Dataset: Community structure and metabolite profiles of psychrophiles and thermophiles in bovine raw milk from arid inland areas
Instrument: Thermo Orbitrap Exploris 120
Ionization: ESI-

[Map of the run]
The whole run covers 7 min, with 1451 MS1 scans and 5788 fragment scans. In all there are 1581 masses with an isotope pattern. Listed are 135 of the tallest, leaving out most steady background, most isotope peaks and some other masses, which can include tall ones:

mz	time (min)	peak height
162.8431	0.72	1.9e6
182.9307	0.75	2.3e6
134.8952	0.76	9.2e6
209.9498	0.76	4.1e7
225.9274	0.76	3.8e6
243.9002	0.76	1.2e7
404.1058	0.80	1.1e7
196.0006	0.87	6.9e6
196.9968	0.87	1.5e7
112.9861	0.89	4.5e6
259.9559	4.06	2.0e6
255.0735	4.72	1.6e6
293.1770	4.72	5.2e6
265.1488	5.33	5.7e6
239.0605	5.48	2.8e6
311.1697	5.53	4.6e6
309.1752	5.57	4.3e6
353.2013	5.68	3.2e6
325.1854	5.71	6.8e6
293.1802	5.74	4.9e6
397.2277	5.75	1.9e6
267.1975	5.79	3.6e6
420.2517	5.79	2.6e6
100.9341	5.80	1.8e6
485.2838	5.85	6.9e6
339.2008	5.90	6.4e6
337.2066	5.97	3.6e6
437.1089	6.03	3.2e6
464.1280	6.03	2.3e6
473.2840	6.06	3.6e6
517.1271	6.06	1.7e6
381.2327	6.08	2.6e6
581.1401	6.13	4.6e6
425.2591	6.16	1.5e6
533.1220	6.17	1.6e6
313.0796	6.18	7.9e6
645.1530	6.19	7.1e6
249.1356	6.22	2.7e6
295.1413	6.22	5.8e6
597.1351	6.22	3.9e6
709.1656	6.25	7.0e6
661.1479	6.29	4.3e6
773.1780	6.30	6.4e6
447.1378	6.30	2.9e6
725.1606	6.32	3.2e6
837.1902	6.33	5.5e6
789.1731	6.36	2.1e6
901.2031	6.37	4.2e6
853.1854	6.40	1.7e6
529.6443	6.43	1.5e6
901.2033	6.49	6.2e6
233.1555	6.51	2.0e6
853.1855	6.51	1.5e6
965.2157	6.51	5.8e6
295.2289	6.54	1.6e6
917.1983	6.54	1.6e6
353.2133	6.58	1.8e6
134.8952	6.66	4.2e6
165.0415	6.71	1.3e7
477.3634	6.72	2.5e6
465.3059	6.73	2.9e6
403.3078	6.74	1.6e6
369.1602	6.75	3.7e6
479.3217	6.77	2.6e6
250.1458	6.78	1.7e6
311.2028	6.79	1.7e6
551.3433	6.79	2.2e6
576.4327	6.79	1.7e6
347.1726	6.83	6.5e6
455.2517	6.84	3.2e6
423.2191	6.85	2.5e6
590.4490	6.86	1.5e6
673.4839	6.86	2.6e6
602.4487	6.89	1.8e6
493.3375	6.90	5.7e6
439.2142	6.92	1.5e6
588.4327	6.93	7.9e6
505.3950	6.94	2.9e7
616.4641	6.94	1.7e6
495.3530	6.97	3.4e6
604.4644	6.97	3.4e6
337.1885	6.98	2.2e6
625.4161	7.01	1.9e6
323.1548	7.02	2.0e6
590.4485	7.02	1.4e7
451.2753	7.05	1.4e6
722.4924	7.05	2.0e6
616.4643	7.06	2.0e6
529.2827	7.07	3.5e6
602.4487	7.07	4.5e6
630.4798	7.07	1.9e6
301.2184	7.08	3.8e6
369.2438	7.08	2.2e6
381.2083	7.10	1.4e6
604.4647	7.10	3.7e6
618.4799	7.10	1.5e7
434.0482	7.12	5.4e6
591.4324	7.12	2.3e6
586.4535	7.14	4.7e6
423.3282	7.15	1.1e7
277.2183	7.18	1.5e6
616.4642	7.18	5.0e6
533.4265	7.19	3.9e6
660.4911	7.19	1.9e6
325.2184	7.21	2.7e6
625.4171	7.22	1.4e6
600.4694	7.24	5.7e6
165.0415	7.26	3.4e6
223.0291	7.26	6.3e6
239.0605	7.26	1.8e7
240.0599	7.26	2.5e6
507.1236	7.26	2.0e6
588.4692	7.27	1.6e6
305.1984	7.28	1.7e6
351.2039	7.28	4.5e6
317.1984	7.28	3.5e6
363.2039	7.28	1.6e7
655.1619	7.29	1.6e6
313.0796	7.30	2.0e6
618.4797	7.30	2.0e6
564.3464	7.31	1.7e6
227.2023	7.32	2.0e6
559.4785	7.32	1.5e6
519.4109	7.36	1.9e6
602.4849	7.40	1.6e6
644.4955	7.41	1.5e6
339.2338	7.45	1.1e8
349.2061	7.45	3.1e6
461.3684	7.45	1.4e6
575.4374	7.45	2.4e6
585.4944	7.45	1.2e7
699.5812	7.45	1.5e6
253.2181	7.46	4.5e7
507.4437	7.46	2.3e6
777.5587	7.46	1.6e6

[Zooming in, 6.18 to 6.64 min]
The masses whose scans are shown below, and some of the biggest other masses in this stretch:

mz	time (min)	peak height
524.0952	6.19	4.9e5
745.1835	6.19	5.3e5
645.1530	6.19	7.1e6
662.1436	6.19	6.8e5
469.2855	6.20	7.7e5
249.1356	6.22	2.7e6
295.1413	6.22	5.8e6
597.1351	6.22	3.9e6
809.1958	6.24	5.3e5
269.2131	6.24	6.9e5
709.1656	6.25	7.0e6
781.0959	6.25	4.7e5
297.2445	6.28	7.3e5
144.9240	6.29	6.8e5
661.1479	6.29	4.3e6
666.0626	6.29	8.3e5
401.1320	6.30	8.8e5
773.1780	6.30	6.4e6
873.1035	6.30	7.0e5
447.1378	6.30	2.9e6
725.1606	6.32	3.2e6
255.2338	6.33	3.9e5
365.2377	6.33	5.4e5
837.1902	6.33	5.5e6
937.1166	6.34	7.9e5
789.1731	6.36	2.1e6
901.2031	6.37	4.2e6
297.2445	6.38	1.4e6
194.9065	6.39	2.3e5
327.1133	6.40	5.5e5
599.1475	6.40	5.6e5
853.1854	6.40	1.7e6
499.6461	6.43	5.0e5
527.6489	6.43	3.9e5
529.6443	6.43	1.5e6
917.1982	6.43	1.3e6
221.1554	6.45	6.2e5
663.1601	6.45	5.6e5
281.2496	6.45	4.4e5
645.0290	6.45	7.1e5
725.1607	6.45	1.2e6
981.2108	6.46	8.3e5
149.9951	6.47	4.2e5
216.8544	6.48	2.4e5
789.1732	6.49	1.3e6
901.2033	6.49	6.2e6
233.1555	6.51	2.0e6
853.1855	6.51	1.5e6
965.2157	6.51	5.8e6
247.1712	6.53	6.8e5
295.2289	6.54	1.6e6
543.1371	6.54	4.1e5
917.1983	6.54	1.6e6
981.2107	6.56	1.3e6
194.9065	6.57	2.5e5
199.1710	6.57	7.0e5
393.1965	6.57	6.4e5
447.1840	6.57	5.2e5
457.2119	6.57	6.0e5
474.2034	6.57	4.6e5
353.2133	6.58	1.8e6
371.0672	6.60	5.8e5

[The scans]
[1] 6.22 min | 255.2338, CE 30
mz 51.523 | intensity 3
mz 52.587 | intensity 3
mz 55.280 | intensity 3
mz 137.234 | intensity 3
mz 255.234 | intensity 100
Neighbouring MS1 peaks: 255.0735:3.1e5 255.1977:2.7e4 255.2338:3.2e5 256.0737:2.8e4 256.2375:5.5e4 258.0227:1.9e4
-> Ion formula probably C16H31O2-. A better scan would help confirm this. The spectrum may be mixed.

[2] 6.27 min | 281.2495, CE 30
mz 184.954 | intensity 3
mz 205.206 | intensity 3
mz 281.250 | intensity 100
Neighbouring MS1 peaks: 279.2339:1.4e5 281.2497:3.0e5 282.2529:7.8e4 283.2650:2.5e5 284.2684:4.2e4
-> Composition C18H33O2-; not identified further. A better scan would help confirm this.

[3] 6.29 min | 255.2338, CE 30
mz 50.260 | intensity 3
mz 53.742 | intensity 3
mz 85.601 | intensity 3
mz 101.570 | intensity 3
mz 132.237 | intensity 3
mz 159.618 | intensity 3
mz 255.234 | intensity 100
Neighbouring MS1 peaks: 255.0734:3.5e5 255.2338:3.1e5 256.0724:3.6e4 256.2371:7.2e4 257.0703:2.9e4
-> Composition C16H31O2-; not identified further. A better scan would help confirm this. The spectrum may be mixed.

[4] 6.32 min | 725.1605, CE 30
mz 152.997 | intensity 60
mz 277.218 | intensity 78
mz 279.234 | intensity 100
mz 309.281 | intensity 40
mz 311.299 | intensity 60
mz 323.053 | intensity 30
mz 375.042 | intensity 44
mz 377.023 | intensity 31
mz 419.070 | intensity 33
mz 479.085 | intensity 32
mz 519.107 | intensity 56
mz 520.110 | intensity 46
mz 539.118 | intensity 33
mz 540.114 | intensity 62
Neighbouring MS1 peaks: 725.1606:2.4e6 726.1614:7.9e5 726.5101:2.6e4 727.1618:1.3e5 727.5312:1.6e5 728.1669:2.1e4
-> Candidate ion formulas, none certain: C23H39N2O20P2- 0.13. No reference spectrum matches.

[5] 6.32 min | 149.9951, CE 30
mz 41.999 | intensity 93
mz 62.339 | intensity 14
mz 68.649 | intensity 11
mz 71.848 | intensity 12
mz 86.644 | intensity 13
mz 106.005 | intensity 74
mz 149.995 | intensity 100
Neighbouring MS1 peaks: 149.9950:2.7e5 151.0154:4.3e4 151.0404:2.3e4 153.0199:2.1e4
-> Likely formula C5HN3O3 ([M-H]-, ion C5N3O3-).

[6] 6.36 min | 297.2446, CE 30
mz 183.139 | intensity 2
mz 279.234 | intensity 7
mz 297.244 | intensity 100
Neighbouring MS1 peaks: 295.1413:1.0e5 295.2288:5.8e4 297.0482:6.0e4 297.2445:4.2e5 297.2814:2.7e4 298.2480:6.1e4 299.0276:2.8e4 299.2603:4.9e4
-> Tentatively FA 18:1+1O, CCCCCCCCC1OC1CCCCCCCC(=O)O or a related isomer (C18H34O3, [M-H]-). Likely class: Fatty Acyls. A better scan would help confirm this.
Structure candidates for C18H34O3 [M-H]-, most likely first:
FA 18:1+1O, CCCCCCCCC1OC1CCCCCCCC(=O)O (0.33)
12-Oxooctadecanoic acid, CCCCCCC(=O)CCCCCCCCCCC(=O)O (0.03)
10-Oxooctadecanoic acid, CCCCCCCCC(=O)CCCCCCCCC(=O)O (0.03)
not listed (0.61)
Fragment ions:
183.139 C11H19O2-
279.234 C18H31O2-
297.244 C18H33O3- (precursor)

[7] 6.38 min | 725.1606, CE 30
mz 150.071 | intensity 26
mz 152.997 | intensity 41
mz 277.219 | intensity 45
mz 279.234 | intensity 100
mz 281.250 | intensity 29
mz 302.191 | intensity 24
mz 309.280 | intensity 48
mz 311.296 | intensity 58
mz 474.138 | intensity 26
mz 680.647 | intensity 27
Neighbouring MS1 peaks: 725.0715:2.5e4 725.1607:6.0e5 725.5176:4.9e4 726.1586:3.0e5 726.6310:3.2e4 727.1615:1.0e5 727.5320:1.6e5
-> Ion formula probably C31H33O20-. A better scan would help confirm this.

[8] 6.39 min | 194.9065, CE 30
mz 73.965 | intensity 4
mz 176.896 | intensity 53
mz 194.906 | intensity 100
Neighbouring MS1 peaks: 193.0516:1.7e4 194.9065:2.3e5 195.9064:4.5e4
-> Reads as inorganic or metal-containing ion. A better scan would help confirm this.

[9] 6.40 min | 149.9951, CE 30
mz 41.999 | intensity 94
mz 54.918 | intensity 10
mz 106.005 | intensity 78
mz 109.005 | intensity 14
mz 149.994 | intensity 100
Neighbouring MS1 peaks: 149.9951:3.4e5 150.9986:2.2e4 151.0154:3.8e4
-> Likely formula C5HN3O3 ([M-H]-, ion C5N3O3-).

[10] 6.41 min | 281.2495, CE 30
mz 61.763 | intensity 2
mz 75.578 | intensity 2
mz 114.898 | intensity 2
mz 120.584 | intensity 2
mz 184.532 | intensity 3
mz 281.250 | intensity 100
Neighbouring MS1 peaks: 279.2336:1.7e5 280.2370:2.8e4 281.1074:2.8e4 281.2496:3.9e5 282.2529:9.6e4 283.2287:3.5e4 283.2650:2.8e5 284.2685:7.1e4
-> Composition C18H33O2-; not identified further. A better scan would help confirm this.

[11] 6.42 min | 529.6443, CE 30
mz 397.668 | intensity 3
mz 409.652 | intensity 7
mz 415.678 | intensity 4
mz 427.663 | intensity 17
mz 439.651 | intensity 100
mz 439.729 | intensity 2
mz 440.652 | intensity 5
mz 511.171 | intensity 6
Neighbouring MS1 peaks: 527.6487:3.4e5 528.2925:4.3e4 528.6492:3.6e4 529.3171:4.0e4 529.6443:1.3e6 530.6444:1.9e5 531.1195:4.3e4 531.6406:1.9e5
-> Reads as inorganic or metal-containing ion.

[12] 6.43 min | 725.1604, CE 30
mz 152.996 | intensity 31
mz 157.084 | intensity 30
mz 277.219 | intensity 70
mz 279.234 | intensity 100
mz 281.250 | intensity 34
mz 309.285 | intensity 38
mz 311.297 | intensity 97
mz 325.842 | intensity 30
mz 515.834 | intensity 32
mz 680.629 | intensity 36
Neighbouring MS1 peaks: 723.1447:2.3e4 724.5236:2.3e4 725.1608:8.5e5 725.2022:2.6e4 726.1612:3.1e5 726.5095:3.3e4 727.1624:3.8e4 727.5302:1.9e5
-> Ion formula probably C31H33O20-. A better scan would help confirm this. Some main peaks are unassigned, so the spectrum may be mixed.

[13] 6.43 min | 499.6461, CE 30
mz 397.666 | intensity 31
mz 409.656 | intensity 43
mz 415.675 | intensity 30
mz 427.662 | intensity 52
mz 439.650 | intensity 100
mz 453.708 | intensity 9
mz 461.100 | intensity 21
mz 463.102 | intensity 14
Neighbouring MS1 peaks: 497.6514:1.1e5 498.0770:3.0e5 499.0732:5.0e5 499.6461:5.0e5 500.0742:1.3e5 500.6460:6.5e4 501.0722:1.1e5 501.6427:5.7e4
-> Reads as inorganic or metal-containing ion. The spectrum may be mixed.

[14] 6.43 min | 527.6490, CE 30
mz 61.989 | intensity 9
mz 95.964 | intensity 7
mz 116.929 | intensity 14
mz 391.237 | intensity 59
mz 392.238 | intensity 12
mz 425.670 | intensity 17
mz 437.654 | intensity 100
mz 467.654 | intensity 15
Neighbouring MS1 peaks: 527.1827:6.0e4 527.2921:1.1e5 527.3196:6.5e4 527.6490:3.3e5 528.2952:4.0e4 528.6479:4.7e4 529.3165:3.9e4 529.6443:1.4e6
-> Reads as inorganic or metal-containing ion.

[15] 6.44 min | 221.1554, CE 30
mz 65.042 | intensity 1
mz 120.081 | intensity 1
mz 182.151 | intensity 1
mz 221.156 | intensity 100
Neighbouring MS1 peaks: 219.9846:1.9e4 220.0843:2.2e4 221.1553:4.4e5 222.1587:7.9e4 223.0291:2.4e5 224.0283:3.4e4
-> Ion formula probably C14H21O2-. A better scan would help confirm this.

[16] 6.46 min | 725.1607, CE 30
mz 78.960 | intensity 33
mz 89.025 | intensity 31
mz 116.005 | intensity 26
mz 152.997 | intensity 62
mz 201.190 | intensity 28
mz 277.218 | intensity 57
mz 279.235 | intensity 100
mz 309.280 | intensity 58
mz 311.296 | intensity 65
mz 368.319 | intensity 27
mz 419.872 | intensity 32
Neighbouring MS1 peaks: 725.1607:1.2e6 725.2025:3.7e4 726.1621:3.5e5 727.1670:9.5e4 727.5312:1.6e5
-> Ion formula probably C31H33O20-. A better scan would help confirm this. Some main peaks are unassigned, so the spectrum may be mixed.

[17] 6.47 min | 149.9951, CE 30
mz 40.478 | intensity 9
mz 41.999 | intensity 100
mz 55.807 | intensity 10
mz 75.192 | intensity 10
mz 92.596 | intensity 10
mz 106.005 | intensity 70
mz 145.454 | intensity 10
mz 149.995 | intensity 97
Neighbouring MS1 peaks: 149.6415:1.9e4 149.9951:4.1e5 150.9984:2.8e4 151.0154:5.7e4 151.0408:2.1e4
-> Likely formula C5HN3O3 ([M-H]-, ion C5N3O3-).

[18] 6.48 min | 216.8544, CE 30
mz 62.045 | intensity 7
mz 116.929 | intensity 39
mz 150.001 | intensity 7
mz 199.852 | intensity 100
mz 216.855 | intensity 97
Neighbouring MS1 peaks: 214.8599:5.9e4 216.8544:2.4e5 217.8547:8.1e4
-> Reads as inorganic or metal-containing ion.

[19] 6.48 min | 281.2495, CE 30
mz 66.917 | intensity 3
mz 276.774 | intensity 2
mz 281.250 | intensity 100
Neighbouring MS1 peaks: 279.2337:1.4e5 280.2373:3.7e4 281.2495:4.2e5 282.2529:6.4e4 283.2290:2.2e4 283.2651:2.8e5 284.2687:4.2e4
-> Composition C18H33O2-; not identified further. A better scan would help confirm this.

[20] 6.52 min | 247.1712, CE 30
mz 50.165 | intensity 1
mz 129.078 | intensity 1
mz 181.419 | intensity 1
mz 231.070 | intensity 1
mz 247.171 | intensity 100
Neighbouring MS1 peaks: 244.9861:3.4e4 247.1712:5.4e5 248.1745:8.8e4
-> Composition C16H23O2-; not identified further. Another ion of the same compound would help confirm this.

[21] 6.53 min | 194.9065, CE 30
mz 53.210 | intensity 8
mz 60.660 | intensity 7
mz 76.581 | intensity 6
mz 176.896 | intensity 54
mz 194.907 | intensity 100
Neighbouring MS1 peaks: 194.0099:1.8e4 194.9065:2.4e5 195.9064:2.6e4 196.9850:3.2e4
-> Reads as inorganic or metal-containing ion. A better scan would help confirm this.

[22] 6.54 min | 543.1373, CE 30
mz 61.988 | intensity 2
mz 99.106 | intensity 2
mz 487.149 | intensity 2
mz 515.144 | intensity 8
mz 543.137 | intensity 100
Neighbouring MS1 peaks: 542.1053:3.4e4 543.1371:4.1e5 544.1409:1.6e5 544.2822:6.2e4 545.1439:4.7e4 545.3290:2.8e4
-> Ion formula probably C36H19N2O4-. A better scan would help confirm this.
Fragment ions:
515.144 C35H19N2O3-
543.137 C36H19N2O4- (precursor)

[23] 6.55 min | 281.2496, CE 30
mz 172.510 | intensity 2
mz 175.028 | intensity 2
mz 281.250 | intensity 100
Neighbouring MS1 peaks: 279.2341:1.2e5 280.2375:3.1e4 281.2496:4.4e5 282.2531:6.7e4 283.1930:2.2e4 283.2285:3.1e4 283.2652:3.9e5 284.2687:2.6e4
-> Composition C18H33O2-; not identified further. A better scan would help confirm this.

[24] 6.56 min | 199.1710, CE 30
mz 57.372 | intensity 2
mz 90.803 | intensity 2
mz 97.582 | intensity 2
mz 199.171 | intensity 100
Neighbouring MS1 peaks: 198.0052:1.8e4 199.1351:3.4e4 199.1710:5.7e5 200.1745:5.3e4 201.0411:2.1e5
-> Composition C12H23O2-; not identified further. A better scan would help confirm this.

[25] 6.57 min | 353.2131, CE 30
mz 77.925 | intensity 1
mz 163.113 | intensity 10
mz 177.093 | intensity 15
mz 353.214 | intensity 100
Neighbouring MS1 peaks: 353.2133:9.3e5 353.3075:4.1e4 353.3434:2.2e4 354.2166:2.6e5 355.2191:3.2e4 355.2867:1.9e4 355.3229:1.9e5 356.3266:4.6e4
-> Likely formula C23H30O3 ([M-H]-, ion C23H29O3-).
Structure candidates for C23H30O3 [M-H]-, most likely first:
Cc1cc(C(C)(C)C)cc(Cc2cc(C(C)(C)C)cc(C=O)c2O)c1O (0.28)
not listed (0.72)
Fragment ions:
163.113 C11H15O-
177.093 C11H13O2-
353.214 C23H29O3- (precursor)

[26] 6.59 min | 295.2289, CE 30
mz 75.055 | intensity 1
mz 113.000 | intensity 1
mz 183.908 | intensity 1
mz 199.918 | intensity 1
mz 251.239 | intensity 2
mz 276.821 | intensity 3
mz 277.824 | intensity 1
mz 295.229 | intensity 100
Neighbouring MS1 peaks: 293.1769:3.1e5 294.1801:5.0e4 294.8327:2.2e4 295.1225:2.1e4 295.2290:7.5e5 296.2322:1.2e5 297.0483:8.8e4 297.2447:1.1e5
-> Composition C18H31O3-; not identified further. A better scan would help confirm this.

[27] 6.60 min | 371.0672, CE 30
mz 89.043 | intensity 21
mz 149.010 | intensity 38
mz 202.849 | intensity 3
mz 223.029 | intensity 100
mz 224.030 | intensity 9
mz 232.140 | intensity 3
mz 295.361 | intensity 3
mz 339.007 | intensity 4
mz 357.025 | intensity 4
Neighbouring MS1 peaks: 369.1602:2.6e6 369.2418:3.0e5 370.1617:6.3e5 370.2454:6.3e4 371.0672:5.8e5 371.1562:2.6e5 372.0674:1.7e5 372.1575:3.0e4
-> Candidate ion formulas, none certain: C13H15N4O7S- 0.80. Top candidate: [M-H]- of C13H16N4O7S. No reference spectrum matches.

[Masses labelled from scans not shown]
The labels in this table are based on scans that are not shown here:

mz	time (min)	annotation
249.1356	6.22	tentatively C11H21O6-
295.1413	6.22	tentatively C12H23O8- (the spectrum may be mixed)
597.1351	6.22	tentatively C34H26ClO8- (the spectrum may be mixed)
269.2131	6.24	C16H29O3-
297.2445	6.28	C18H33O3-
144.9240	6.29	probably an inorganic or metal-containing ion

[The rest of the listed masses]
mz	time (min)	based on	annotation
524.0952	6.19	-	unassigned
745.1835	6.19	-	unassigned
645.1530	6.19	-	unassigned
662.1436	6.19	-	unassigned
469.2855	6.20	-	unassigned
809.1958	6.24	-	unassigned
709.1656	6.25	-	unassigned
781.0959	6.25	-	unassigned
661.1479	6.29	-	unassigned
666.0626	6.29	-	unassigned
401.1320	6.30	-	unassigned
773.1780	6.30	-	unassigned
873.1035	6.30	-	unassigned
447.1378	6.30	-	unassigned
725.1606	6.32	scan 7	tentatively C31H33O20-
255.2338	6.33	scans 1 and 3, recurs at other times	tentatively C16H31O2- (the spectrum may be mixed) (perhaps background, or a peak's tail)
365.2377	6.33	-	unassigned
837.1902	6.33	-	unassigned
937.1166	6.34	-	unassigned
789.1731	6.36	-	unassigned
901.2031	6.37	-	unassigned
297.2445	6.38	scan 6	tentatively FA 18:1+1O or an isomer, C18H34O3 [M-H]-
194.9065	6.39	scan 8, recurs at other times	probably an inorganic or metal-containing ion (perhaps background, or a peak's tail)
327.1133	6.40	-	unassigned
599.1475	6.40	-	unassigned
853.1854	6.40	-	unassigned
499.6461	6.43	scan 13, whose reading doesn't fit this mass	unassigned
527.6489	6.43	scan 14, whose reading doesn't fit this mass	unassigned
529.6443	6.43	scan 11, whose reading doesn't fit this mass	unassigned
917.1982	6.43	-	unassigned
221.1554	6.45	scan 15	tentatively C14H21O2-
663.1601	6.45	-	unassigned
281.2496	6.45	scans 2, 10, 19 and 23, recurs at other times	probably C18H33O2- (perhaps background, or a peak's tail)
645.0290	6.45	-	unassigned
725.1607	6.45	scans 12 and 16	tentatively C31H33O20- (the spectrum may be mixed)
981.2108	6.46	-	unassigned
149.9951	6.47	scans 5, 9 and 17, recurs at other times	probably C5HN3O3 [M-H]- (perhaps background, or a peak's tail)
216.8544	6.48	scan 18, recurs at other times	probably an inorganic or metal-containing ion (perhaps background, or a peak's tail)
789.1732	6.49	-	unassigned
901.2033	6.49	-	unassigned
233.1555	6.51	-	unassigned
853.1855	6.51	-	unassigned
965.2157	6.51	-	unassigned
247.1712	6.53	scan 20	probably C16H23O2-
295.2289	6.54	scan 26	probably C18H31O3-
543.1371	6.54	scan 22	tentatively C36H19N2O4-
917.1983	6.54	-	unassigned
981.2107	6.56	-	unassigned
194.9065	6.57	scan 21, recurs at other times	probably an inorganic or metal-containing ion (perhaps background, or a peak's tail)
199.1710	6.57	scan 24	probably C12H23O2-
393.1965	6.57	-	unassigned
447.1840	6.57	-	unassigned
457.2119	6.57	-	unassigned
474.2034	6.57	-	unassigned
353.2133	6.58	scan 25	probably C23H30O3 [M-H]-
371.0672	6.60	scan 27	unassigned